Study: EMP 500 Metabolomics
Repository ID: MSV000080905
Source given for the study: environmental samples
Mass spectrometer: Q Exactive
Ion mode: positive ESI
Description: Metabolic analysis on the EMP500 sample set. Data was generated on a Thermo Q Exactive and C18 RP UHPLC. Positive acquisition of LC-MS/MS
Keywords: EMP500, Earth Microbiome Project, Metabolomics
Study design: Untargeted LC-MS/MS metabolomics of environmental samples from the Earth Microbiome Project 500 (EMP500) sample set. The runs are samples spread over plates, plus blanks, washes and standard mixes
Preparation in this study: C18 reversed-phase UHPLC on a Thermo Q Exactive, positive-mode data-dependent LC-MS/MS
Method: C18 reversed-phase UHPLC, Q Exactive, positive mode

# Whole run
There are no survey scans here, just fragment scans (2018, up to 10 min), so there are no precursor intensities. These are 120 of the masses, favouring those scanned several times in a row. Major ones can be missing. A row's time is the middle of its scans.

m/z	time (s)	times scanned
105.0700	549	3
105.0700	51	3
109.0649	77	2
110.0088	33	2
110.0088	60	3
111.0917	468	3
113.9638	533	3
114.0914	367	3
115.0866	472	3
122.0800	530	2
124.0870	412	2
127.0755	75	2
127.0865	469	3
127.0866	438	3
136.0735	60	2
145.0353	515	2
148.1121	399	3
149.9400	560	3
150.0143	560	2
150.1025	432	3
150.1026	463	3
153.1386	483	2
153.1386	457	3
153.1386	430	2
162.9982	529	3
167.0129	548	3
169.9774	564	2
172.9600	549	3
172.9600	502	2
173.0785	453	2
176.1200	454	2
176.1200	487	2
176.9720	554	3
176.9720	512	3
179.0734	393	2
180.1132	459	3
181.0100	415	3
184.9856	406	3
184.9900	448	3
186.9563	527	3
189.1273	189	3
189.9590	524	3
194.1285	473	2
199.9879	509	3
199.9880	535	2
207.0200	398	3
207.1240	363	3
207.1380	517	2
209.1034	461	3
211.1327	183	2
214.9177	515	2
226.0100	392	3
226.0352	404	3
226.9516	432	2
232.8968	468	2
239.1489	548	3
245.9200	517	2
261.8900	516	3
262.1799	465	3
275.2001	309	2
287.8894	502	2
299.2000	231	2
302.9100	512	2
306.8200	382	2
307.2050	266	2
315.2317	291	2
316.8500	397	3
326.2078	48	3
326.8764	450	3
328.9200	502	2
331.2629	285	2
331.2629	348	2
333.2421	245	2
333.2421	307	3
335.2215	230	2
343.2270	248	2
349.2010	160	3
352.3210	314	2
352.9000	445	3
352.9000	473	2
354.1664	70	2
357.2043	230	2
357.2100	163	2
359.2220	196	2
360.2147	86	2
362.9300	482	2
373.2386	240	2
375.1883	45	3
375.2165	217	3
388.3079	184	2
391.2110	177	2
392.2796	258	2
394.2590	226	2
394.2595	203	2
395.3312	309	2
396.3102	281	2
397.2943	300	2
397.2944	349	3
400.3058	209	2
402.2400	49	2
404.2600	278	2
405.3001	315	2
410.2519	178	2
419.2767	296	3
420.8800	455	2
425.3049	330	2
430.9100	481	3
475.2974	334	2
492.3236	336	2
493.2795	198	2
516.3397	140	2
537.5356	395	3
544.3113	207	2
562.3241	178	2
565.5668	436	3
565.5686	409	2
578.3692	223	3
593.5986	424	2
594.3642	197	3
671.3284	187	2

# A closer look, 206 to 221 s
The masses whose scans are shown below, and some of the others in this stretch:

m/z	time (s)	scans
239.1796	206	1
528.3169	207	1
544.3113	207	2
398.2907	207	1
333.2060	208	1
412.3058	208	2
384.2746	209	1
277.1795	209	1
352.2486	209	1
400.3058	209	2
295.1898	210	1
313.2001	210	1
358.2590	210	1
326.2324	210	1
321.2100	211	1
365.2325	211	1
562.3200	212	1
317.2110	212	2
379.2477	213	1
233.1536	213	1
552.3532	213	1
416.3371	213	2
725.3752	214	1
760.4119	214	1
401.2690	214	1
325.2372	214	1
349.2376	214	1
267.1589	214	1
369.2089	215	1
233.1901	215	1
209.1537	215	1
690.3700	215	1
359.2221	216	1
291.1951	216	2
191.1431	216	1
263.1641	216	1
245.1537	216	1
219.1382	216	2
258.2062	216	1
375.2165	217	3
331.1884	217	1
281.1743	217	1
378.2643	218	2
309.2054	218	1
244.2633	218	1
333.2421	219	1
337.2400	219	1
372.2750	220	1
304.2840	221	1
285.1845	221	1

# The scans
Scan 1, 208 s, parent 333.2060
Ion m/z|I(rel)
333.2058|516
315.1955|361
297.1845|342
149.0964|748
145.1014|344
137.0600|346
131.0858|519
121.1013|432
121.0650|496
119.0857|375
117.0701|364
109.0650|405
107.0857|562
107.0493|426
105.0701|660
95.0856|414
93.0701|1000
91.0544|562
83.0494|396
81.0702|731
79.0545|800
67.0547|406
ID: The ion is C20H29O4+. Confidence 1.00.
Peak formulas, by exact mass:
- 333.2058 precursor
- 315.1955 C20H27O3+ (loss of H2O)
- 297.1845 C20H25O2+ (loss of 2 H2O)
- 149.0964 C10H13O+ (loss of C10H16O3)
- 137.0600 C8H9O2+ (loss of C12H20O2)
- 121.0650 C8H9O+
- 119.0857 C9H11+
- 117.0701 C9H9+
- 109.0650 C7H9O+
- 107.0857 C8H11+
- 107.0493 C7H7O+
- 105.0701 C8H9+
- 95.0856 C7H11+
- 93.0701 C7H9+
- 91.0544 C7H7+
- 83.0494 C5H7O+
- 81.0702 C6H9+
- 79.0545 C6H7+
- 67.0547 C5H7+

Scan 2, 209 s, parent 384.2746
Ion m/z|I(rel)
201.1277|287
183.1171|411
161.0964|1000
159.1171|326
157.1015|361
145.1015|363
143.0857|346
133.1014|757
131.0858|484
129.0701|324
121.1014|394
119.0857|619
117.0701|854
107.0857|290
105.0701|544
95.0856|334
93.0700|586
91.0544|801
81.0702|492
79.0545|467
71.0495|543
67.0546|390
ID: Ion C21H38NO5+, likely [M+NH4]+ of C21H34O5; structure open. Confidence 0.95.
Peak formulas, by exact mass:
- 201.1277 C14H17O+
- 183.1171 C14H15+
- 161.0964 C11H13O+
- 159.1171 C12H15+
- 157.1015 C12H13+
- 143.0857 C11H11+
- 129.0701 C10H9+
- 119.0857 C9H11+
- 117.0701 C9H9+
- 107.0857 C8H11+
- 105.0701 C8H9+
- 95.0856 C7H11+
- 93.0700 C7H9+
- 91.0544 C7H7+
- 81.0702 C6H9+
- 79.0545 C6H7+
- 71.0495 C4H7O+
- 67.0546 C5H7+

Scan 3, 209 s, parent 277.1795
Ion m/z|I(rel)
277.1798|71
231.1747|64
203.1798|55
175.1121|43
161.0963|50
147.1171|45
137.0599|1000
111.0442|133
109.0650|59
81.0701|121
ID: The ion is C17H25O3+. Confidence 1.00.
Peak formulas, by exact mass:
- 277.1798 precursor
- 231.1747 C16H23O+ (loss of CH2O2)
- 203.1798 C15H23+ (loss of C2H2O3)
- 175.1121 C12H15O+ (loss of C5H10O2)
- 161.0963 C11H13O+ (loss of C6H12O2)
- 147.1171 C11H15+ (loss of C6H10O3)
- 137.0599 C8H9O2+ (loss of C9H16O)
- 111.0442 C6H7O2+ (loss of C11H18O)
- 109.0650 C7H9O+ (loss of C10H16O2)
- 81.0701 C6H9+ (loss of C11H16O3)

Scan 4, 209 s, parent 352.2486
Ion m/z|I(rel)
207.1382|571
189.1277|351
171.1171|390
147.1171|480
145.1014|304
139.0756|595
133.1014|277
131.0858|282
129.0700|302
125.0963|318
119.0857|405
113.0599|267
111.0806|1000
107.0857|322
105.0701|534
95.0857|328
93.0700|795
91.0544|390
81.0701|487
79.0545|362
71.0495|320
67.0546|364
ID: Ion C20H34NO4+, likely [M+NH4]+ of C20H30O4; structure open. Confidence 0.98.
Peak formulas, by exact mass:
- 207.1382 C13H19O2+ (loss of C7H15NO2)
- 189.1277 C13H17O+ (loss of C7H17NO3)
- 171.1171 C13H15+
- 147.1171 C11H15+
- 139.0756 C8H11O2+
- 129.0700 C10H9+
- 125.0963 C8H13O+
- 119.0857 C9H11+
- 113.0599 C6H9O2+
- 111.0806 C7H11O+
- 107.0857 C8H11+
- 105.0701 C8H9+
- 95.0857 C7H11+
- 93.0700 C7H9+
- 91.0544 C7H7+
- 81.0701 C6H9+
- 79.0545 C6H7+
- 71.0495 C4H7O+
- 67.0546 C5H7+

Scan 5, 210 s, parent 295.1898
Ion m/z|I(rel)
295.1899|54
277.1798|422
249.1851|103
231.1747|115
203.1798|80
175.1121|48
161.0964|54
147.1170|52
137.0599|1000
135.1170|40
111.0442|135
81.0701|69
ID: The ion is C17H27O4+. Confidence 0.99.
Peak formulas, by exact mass:
- 295.1899 precursor
- 277.1798 C17H25O3+ (loss of H2O)
- 249.1851 C16H25O2+ (loss of CH2O2)
- 231.1747 C16H23O+ (loss of CH2O2 + H2O)
- 203.1798 C15H23+ (loss of C2H4O4)
- 175.1121 C12H15O+ (loss of C5H12O3)
- 161.0964 C11H13O+ (loss of C6H14O3)
- 147.1170 C11H15+ (loss of C6H12O4)
- 137.0599 C8H9O2+ (loss of C9H18O2)
- 135.1170 C10H15+ (loss of C7H12O4)
- 111.0442 C6H7O2+ (loss of C11H20O2)
- 81.0701 C6H9+

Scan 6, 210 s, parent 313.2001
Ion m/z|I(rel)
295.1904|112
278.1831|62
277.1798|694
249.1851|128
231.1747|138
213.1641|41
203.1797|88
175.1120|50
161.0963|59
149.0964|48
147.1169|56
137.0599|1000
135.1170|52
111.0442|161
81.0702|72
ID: The ion is C17H29O5+. Confidence 0.99.
Peak formulas, by exact mass:
- 295.1904 C17H27O4+ (loss of H2O)
- 277.1798 C17H25O3+ (loss of 2 H2O)
- 249.1851 C16H25O2+ (loss of CH2O2 + H2O)
- 231.1747 C16H23O+
- 213.1641 C16H21+
- 203.1797 C15H23+ (loss of C2H6O5)
- 161.0963 C11H13O+
- 149.0964 C10H13O+ (loss of C7H16O4)
- 147.1169 C11H15+ (loss of C6H14O5)
- 137.0599 C8H9O2+ (loss of C9H20O3)
- 135.1170 C10H15+ (loss of C7H14O5)
- 111.0442 C6H7O2+
- 81.0702 C6H9+

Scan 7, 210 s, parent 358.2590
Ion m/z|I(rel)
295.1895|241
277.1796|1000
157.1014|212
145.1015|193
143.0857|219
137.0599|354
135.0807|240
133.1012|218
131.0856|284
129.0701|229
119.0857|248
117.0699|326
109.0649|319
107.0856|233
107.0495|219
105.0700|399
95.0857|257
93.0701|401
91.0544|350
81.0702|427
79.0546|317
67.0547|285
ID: Ion C19H36NO5+, likely [M+NH4]+ of C19H32O5; structure open. Confidence 0.85.
Peak formulas, by exact mass:
- 295.1895 C17H27O4+
- 277.1796 C17H25O3+
- 157.1014 C12H13+
- 143.0857 C11H11+
- 137.0599 C8H9O2+
- 135.0807 C9H11O+
- 129.0701 C10H9+
- 119.0857 C9H11+
- 117.0699 C9H9+
- 109.0649 C7H9O+
- 107.0856 C8H11+
- 107.0495 C7H7O+
- 105.0700 C8H9+
- 95.0857 C7H11+
- 93.0701 C7H9+
- 91.0544 C7H7+
- 81.0702 C6H9+
- 79.0546 C6H7+
- 67.0547 C5H7+

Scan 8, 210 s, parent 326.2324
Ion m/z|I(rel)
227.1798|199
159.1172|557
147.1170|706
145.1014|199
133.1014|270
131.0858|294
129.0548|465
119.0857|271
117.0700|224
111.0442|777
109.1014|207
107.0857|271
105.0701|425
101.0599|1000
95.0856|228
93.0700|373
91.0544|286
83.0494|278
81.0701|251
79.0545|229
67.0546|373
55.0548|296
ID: Ion C18H32NO4+, likely [M+NH4]+ of C18H28O4; structure open. Confidence 0.91.
Peak formulas, by exact mass:
- 227.1798 C17H23+
- 159.1172 C12H15+
- 147.1170 C11H15+ (loss of C7H17NO4)
- 129.0548 C6H9O3+ (loss of C12H23NO)
- 119.0857 C9H11+
- 117.0700 C9H9+
- 111.0442 C6H7O2+
- 109.1014 C8H13+
- 107.0857 C8H11+
- 105.0701 C8H9+
- 101.0599 C5H9O2+
- 95.0856 C7H11+
- 93.0700 C7H9+
- 91.0544 C7H7+
- 83.0494 C5H7O+
- 81.0701 C6H9+
- 79.0545 C6H7+
- 67.0546 C5H7+
- 55.0548 C4H7+

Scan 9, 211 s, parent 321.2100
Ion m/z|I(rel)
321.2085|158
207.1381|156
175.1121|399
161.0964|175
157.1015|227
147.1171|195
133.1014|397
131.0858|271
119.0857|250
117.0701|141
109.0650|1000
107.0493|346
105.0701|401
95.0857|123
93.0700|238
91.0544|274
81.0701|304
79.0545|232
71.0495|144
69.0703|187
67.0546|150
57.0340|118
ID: Candidate ion formulas, none certain: C16H33O4S+ 0.85. If right, neutral C16H32O4S, [M+H]+. Assuming C16H33O4S+: peaks explained: 207.1381 C13H19O2+, 175.1121 C12H15O+, 161.0964 C11H13O+, 157.1015 C12H13+, 147.1171 C11H15+, 119.0857 C9H11+, 117.0701 C9H9+, 109.0650 C7H9O+, 107.0493 C7H7O+, 105.0701 C8H9+, 95.0857 C7H11+, 93.0700 C7H9+, 91.0544 C7H7+, 81.0701 C6H9+, 79.0545 C6H7+, 71.0495 C4H7O+, 69.0703 C5H9+, 67.0546 C5H7+, 57.0340 C3H5O+.

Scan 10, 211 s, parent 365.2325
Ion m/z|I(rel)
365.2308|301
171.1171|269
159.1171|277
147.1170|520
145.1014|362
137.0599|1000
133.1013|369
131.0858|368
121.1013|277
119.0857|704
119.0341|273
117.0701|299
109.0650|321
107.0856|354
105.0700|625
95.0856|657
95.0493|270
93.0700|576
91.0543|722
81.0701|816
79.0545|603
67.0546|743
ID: Ion C21H33O5+, likely [M+H]+ of C21H32O5; structure open. Confidence 0.87.
Peak formulas, by exact mass:
- 365.2308 precursor
- 171.1171 C13H15+ (loss of C8H18O5)
- 159.1171 C12H15+
- 147.1170 C11H15+
- 137.0599 C8H9O2+
- 119.0857 C9H11+
- 119.0341 C4H7O4+
- 117.0701 C9H9+
- 109.0650 C7H9O+
- 107.0856 C8H11+
- 105.0700 C8H9+
- 95.0856 C7H11+
- 95.0493 C6H7O+
- 93.0700 C7H9+
- 91.0543 C7H7+
- 81.0701 C6H9+
- 79.0545 C6H7+
- 67.0546 C5H7+

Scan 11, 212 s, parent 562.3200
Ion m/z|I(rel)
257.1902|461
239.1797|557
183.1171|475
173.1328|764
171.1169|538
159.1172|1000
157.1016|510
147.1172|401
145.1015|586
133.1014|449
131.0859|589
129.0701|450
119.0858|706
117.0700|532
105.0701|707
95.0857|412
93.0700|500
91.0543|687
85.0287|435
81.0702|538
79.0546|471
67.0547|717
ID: Fragments with one fitting formula: 173.1328 C13H17+, 171.1169 C13H15+, 159.1172 C12H15+, 157.1016 C12H13+, 147.1172 C11H15+, 129.0701 C10H9+, 119.0858 C9H11+, 117.0700 C9H9+, 105.0701 C8H9+, 95.0857 C7H11+, 93.0700 C7H9+, 91.0543 C7H7+, 85.0287 C4H5O2+, 81.0702 C6H9+, 79.0546 C6H7+, 67.0547 C5H7+. Possible markers: 91.0543 (benzyl or tropylium). Candidate ion formulas, none certain: C27H48NO11+ 0.24; C31H48NO6S+ 0.11.

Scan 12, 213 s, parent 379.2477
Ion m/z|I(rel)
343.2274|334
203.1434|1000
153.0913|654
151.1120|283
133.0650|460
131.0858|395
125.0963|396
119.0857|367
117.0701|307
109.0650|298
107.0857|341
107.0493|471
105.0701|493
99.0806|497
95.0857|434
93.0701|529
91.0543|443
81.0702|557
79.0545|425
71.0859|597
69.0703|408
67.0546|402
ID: Ion C22H35O5+, likely [M+H]+ of C22H34O5; structure open. Confidence 0.84.
Peak formulas, by exact mass:
- 343.2274 C22H31O3+ (loss of 2 H2O)
- 203.1434 C14H19O+ (loss of C8H16O4)
- 153.0913 C9H13O2+
- 151.1120 C10H15O+
- 133.0650 C9H9O+
- 125.0963 C8H13O+
- 119.0857 C9H11+
- 117.0701 C9H9+
- 109.0650 C7H9O+
- 107.0857 C8H11+
- 107.0493 C7H7O+
- 105.0701 C8H9+
- 99.0806 C6H11O+
- 95.0857 C7H11+
- 93.0701 C7H9+
- 91.0543 C7H7+
- 81.0702 C6H9+
- 79.0545 C6H7+
- 71.0859 C5H11+
- 69.0703 C5H9+
- 67.0546 C5H7+

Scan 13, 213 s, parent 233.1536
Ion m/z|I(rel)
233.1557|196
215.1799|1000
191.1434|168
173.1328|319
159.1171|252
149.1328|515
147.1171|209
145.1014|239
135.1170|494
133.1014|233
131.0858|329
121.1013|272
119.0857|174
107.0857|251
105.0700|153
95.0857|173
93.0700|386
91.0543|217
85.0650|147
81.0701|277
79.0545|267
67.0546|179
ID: The ion is C15H21O2+. Confidence 1.00.
Peak formulas, by exact mass:
- 233.1557 precursor
- 191.1434 C13H19O+ (loss of C2H2O)
- 173.1328 C13H17+ (loss of C2H4O2)
- 159.1171 C12H15+ (loss of C3H6O2)
- 149.1328 C11H17+ (loss of C4H4O2)
- 147.1171 C11H15+ (loss of C4H6O2)
- 135.1170 C10H15+ (loss of C5H6O2)
- 119.0857 C9H11+ (loss of C6H10O2)
- 107.0857 C8H11+ (loss of C7H10O2)
- 105.0700 C8H9+ (loss of C7H12O2)
- 95.0857 C7H11+ (loss of C8H10O2)
- 93.0700 C7H9+ (loss of C8H12O2)
- 91.0543 C7H7+ (loss of C8H14O2)
- 85.0650 C5H9O+ (loss of C10H12O)
- 81.0701 C6H9+ (loss of C9H12O2)
- 79.0545 C6H7+ (loss of C9H14O2)
- 67.0546 C5H7+ (loss of C10H14O2)

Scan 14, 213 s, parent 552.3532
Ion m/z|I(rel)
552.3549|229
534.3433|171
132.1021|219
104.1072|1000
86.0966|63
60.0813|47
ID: The ion is best explained as C30H50NO8+.
Peak formulas, by exact mass:
- 552.3549 precursor
- 534.3433 C30H48NO7+ (loss of H2O)
- 132.1021 C6H14NO2+
- 104.1072 C5H14NO+
- 86.0966 C5H12N+
- 60.0813 C3H10N+

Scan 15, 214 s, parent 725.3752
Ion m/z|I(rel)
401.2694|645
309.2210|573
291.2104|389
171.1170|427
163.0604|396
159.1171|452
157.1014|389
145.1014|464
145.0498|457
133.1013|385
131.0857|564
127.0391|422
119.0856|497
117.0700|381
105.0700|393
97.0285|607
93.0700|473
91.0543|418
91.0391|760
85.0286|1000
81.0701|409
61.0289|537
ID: Mass differences fit C12H20O10 to 401.2694. Fragments with one fitting formula: 171.1170 C13H15+, 159.1171 C12H15+, 157.1014 C12H13+, 119.0856 C9H11+, 117.0700 C9H9+, 105.0700 C8H9+, 93.0700 C7H9+, 91.0543 C7H7+, 91.0391 C3H7O3+, 85.0286 C4H5O2+, 81.0701 C6H9+, 61.0289 C2H5O2+. Possible markers: 91.0543 (benzyl or tropylium).

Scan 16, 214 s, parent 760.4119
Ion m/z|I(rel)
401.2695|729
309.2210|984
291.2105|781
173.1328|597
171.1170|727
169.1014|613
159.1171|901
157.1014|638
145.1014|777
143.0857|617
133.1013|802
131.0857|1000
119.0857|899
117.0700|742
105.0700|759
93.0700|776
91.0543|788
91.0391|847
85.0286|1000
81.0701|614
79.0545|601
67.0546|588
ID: Tentative composition C37H62NO15+. Confidence 0.83.
Peak formulas, by exact mass:
- 401.2695 C25H37O4+
- 309.2210 C22H29O+
- 291.2105 C22H27+
- 173.1328 C13H17+
- 171.1170 C13H15+
- 169.1014 C13H13+
- 159.1171 C12H15+
- 157.1014 C12H13+
- 143.0857 C11H11+
- 119.0857 C9H11+
- 117.0700 C9H9+
- 105.0700 C8H9+
- 93.0700 C7H9+
- 91.0543 C7H7+
- 91.0391 C3H7O3+
- 85.0286 C4H5O2+
- 81.0701 C6H9+
- 79.0545 C6H7+
- 67.0546 C5H7+

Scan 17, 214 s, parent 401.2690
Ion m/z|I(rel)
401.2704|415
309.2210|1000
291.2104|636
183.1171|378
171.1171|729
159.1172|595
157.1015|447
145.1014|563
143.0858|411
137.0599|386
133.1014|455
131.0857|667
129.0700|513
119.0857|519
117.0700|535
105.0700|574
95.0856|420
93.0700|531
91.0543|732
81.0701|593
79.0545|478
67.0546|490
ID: Tentatively the lipid MG 22:6;O (C25H38O5, [M+H-H2O]+). Confidence 0.62.
Peak formulas, by exact mass:
- 401.2704 precursor
- 309.2210 C22H29O+ (loss of C3H8O3)
- 291.2104 C22H27+
- 183.1171 C14H15+
- 171.1171 C13H15+
- 159.1172 C12H15+
- 157.1015 C12H13+
- 143.0858 C11H11+
- 137.0599 C8H9O2+
- 129.0700 C10H9+
- 119.0857 C9H11+
- 117.0700 C9H9+
- 105.0700 C8H9+
- 95.0856 C7H11+
- 93.0700 C7H9+
- 91.0543 C7H7+
- 81.0701 C6H9+
- 79.0545 C6H7+
- 67.0546 C5H7+

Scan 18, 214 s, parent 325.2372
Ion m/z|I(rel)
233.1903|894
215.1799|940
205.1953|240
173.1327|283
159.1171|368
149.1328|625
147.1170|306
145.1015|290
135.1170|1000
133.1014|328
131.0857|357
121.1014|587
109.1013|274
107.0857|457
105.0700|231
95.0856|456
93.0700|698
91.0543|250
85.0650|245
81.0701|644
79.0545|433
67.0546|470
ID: Probably MG 16:3, C19H32O4, as [M+H]+. Confidence 0.87.
Peak formulas, by exact mass:
- 233.1903 C16H25O+ (loss of C3H8O3)
- 215.1799 C16H23+
- 205.1953 C15H25+ (loss of C4H8O4)
- 173.1327 C13H17+
- 159.1171 C12H15+
- 149.1328 C11H17+ (loss of C8H16O4)
- 147.1170 C11H15+ (loss of C8H18O4)
- 135.1170 C10H15+ (loss of C9H18O4)
- 109.1013 C8H13+
- 107.0857 C8H11+
- 105.0700 C8H9+
- 95.0856 C7H11+
- 93.0700 C7H9+
- 91.0543 C7H7+
- 85.0650 C5H9O+
- 81.0701 C6H9+
- 79.0545 C6H7+
- 67.0546 C5H7+

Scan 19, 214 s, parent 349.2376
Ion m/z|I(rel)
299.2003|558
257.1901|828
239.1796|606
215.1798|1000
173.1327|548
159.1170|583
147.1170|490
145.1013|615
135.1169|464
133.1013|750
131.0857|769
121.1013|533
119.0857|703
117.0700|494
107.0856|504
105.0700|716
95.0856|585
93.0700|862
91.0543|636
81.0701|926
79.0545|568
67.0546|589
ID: The ion is C21H33O4+. Confidence 0.99.
Peak formulas, by exact mass:
- 299.2003 C20H27O2+
- 257.1901 C18H25O+ (loss of C3H8O3)
- 239.1796 C18H23+
- 215.1798 C16H23+ (loss of C5H10O4)
- 173.1327 C13H17+ (loss of C8H16O4)
- 159.1170 C12H15+ (loss of C9H18O4)
- 147.1170 C11H15+
- 135.1169 C10H15+
- 119.0857 C9H11+
- 117.0700 C9H9+
- 107.0856 C8H11+
- 105.0700 C8H9+
- 95.0856 C7H11+
- 93.0700 C7H9+
- 91.0543 C7H7+
- 81.0701 C6H9+
- 79.0545 C6H7+
- 67.0546 C5H7+

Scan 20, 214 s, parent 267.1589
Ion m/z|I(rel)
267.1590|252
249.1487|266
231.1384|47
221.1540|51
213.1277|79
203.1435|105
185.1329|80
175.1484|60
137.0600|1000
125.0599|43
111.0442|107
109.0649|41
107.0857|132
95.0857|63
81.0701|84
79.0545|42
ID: The ion is C15H23O4+. Confidence 1.00.
Peak formulas, by exact mass:
- 267.1590 precursor
- 249.1487 C15H21O3+ (loss of H2O)
- 231.1384 C15H19O2+ (loss of 2 H2O)
- 221.1540 C14H21O2+ (loss of CH2O2)
- 213.1277 C15H17O+ (loss of 3 H2O)
- 203.1435 C14H19O+ (loss of CH2O2 + H2O)
- 185.1329 C14H17+
- 175.1484 C13H19+ (loss of C2H4O4)
- 137.0600 C8H9O2+ (loss of C7H14O2)
- 125.0599 C7H9O2+ (loss of C8H14O2)
- 111.0442 C6H7O2+ (loss of C9H16O2)
- 109.0649 C7H9O+ (loss of C8H14O3)
- 107.0857 C8H11+ (loss of C7H12O4)
- 95.0857 C7H11+ (loss of C8H12O4)
- 81.0701 C6H9+ (loss of C9H14O4)
- 79.0545 C6H7+ (loss of C9H16O4)

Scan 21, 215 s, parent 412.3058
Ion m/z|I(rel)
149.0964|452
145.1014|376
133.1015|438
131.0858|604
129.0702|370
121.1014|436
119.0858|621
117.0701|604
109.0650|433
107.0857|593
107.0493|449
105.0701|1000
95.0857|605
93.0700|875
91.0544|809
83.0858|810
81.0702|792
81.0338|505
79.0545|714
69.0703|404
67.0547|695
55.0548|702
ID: Ion C23H42NO5+, likely [M+NH4]+ of C23H38O5; structure open. Confidence 0.88.
Peak formulas, by exact mass:
- 149.0964 C10H13O+
- 129.0702 C10H9+
- 119.0858 C9H11+
- 117.0701 C9H9+
- 109.0650 C7H9O+
- 107.0857 C8H11+
- 107.0493 C7H7O+
- 105.0701 C8H9+
- 95.0857 C7H11+
- 93.0700 C7H9+
- 91.0544 C7H7+
- 83.0858 C6H11+
- 81.0702 C6H9+
- 81.0338 C5H5O+
- 79.0545 C6H7+
- 69.0703 C5H9+
- 67.0547 C5H7+
- 55.0548 C4H7+

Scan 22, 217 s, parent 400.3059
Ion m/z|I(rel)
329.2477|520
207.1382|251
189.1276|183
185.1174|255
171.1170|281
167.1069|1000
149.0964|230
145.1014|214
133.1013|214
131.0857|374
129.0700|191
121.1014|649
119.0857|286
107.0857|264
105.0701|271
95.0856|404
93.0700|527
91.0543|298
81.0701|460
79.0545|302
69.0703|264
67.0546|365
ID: Tentatively the lipid FA 22:3;O3 (C22H38O5, [M+NH4]+). Confidence 0.51.
Peak formulas, by exact mass:
- 329.2477 C22H33O2+
- 207.1382 C13H19O2+
- 189.1276 C13H17O+
- 185.1174 C10H17O3+
- 171.1170 C13H15+
- 167.1069 C10H15O2+
- 149.0964 C10H13O+
- 129.0700 C10H9+
- 119.0857 C9H11+
- 107.0857 C8H11+
- 105.0701 C8H9+
- 95.0856 C7H11+
- 93.0700 C7H9+
- 91.0543 C7H7+
- 81.0701 C6H9+
- 79.0545 C6H7+
- 69.0703 C5H9+
- 67.0546 C5H7+

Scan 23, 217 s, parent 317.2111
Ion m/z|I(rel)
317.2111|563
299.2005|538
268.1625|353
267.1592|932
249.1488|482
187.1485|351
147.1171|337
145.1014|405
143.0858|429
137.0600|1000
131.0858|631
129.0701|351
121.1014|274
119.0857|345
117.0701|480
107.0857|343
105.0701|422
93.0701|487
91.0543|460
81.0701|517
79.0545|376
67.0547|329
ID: The ion is C20H29O3+. Confidence 1.00.
Peak formulas, by exact mass:
- 317.2111 precursor
- 299.2005 C20H27O2+ (loss of H2O)
- 249.1488 C15H21O3+ (loss of C5H8)
- 187.1485 C14H19+ (loss of C6H10O3)
- 147.1171 C11H15+ (loss of C9H14O3)
- 143.0858 C11H11+ (loss of C9H18O3)
- 137.0600 C8H9O2+ (loss of C12H20O)
- 129.0701 C10H9+ (loss of C10H20O3)
- 119.0857 C9H11+ (loss of C11H18O3)
- 117.0701 C9H9+
- 107.0857 C8H11+
- 105.0701 C8H9+
- 93.0701 C7H9+
- 91.0543 C7H7+
- 81.0701 C6H9+
- 79.0545 C6H7+
- 67.0547 C5H7+

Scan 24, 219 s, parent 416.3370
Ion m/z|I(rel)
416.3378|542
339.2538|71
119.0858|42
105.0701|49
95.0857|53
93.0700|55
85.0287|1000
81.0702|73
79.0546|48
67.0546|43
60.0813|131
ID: CAR 16:0;O, C23H45NO5, [M+H]+; acylcarnitine by its class-specific fragments.
Peak formulas, by exact mass:
- 416.3378 precursor
- 339.2538 C20H35O4+
- 119.0858 C9H11+
- 105.0701 C8H9+
- 95.0857 C7H11+
- 93.0700 C7H9+
- 85.0287 C4H5O2+
- 81.0702 C6H9+
- 79.0546 C6H7+
- 67.0546 C5H7+
- 60.0813 C3H10N+

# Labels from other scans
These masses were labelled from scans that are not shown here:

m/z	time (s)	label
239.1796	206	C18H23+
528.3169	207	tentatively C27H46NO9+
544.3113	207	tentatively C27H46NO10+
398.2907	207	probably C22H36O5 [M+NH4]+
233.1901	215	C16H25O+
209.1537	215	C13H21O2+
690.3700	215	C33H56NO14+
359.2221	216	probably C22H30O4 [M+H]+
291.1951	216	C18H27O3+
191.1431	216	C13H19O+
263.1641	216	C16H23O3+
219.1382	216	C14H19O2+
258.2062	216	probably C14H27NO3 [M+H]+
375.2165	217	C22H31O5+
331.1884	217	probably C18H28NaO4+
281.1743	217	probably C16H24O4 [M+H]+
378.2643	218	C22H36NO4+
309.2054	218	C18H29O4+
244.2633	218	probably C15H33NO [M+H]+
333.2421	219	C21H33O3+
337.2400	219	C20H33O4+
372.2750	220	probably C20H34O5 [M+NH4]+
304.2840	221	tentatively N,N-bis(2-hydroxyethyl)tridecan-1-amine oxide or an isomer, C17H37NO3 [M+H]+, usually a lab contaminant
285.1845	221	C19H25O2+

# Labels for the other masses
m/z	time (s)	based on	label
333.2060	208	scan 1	C20H29O4+
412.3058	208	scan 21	probably C23H38O5 [M+NH4]+
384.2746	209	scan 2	probably C21H34O5 [M+NH4]+
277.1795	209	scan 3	C17H25O3+
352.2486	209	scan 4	probably C20H30O4 [M+NH4]+
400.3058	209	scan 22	tentatively FA 22:3;O3, C22H38O5 [M+NH4]+
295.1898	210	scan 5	C17H27O4+
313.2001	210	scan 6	C17H29O5+
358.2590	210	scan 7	probably C19H32O5 [M+NH4]+
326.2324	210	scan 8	probably C18H28O4 [M+NH4]+
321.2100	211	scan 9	unknown
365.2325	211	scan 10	probably C21H32O5 [M+H]+
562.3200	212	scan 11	unknown
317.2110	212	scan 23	C20H29O3+
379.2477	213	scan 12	probably C22H34O5 [M+H]+
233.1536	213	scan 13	C15H21O2+
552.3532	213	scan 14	C30H50NO8+
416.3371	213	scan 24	CAR 16:0;O, C23H45NO5 [M+H]+
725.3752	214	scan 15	unknown
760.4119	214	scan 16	tentatively C37H62NO15+
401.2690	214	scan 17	tentatively MG 22:6;O, C25H38O5 [M+H-H2O]+
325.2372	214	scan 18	likely MG 16:3, C19H32O4 [M+H]+
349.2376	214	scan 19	C21H33O4+
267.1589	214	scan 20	C15H23O4+
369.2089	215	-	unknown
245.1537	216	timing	probably [M+H-2H2O]+ of the molecule that gives 281.1743 (C16H24O4)

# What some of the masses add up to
- At 217 s, 2 masses probably come from one molecule, C16H24O4: 281.1743 [M+H]+ and 245.1537 [M+H-2H2O]+.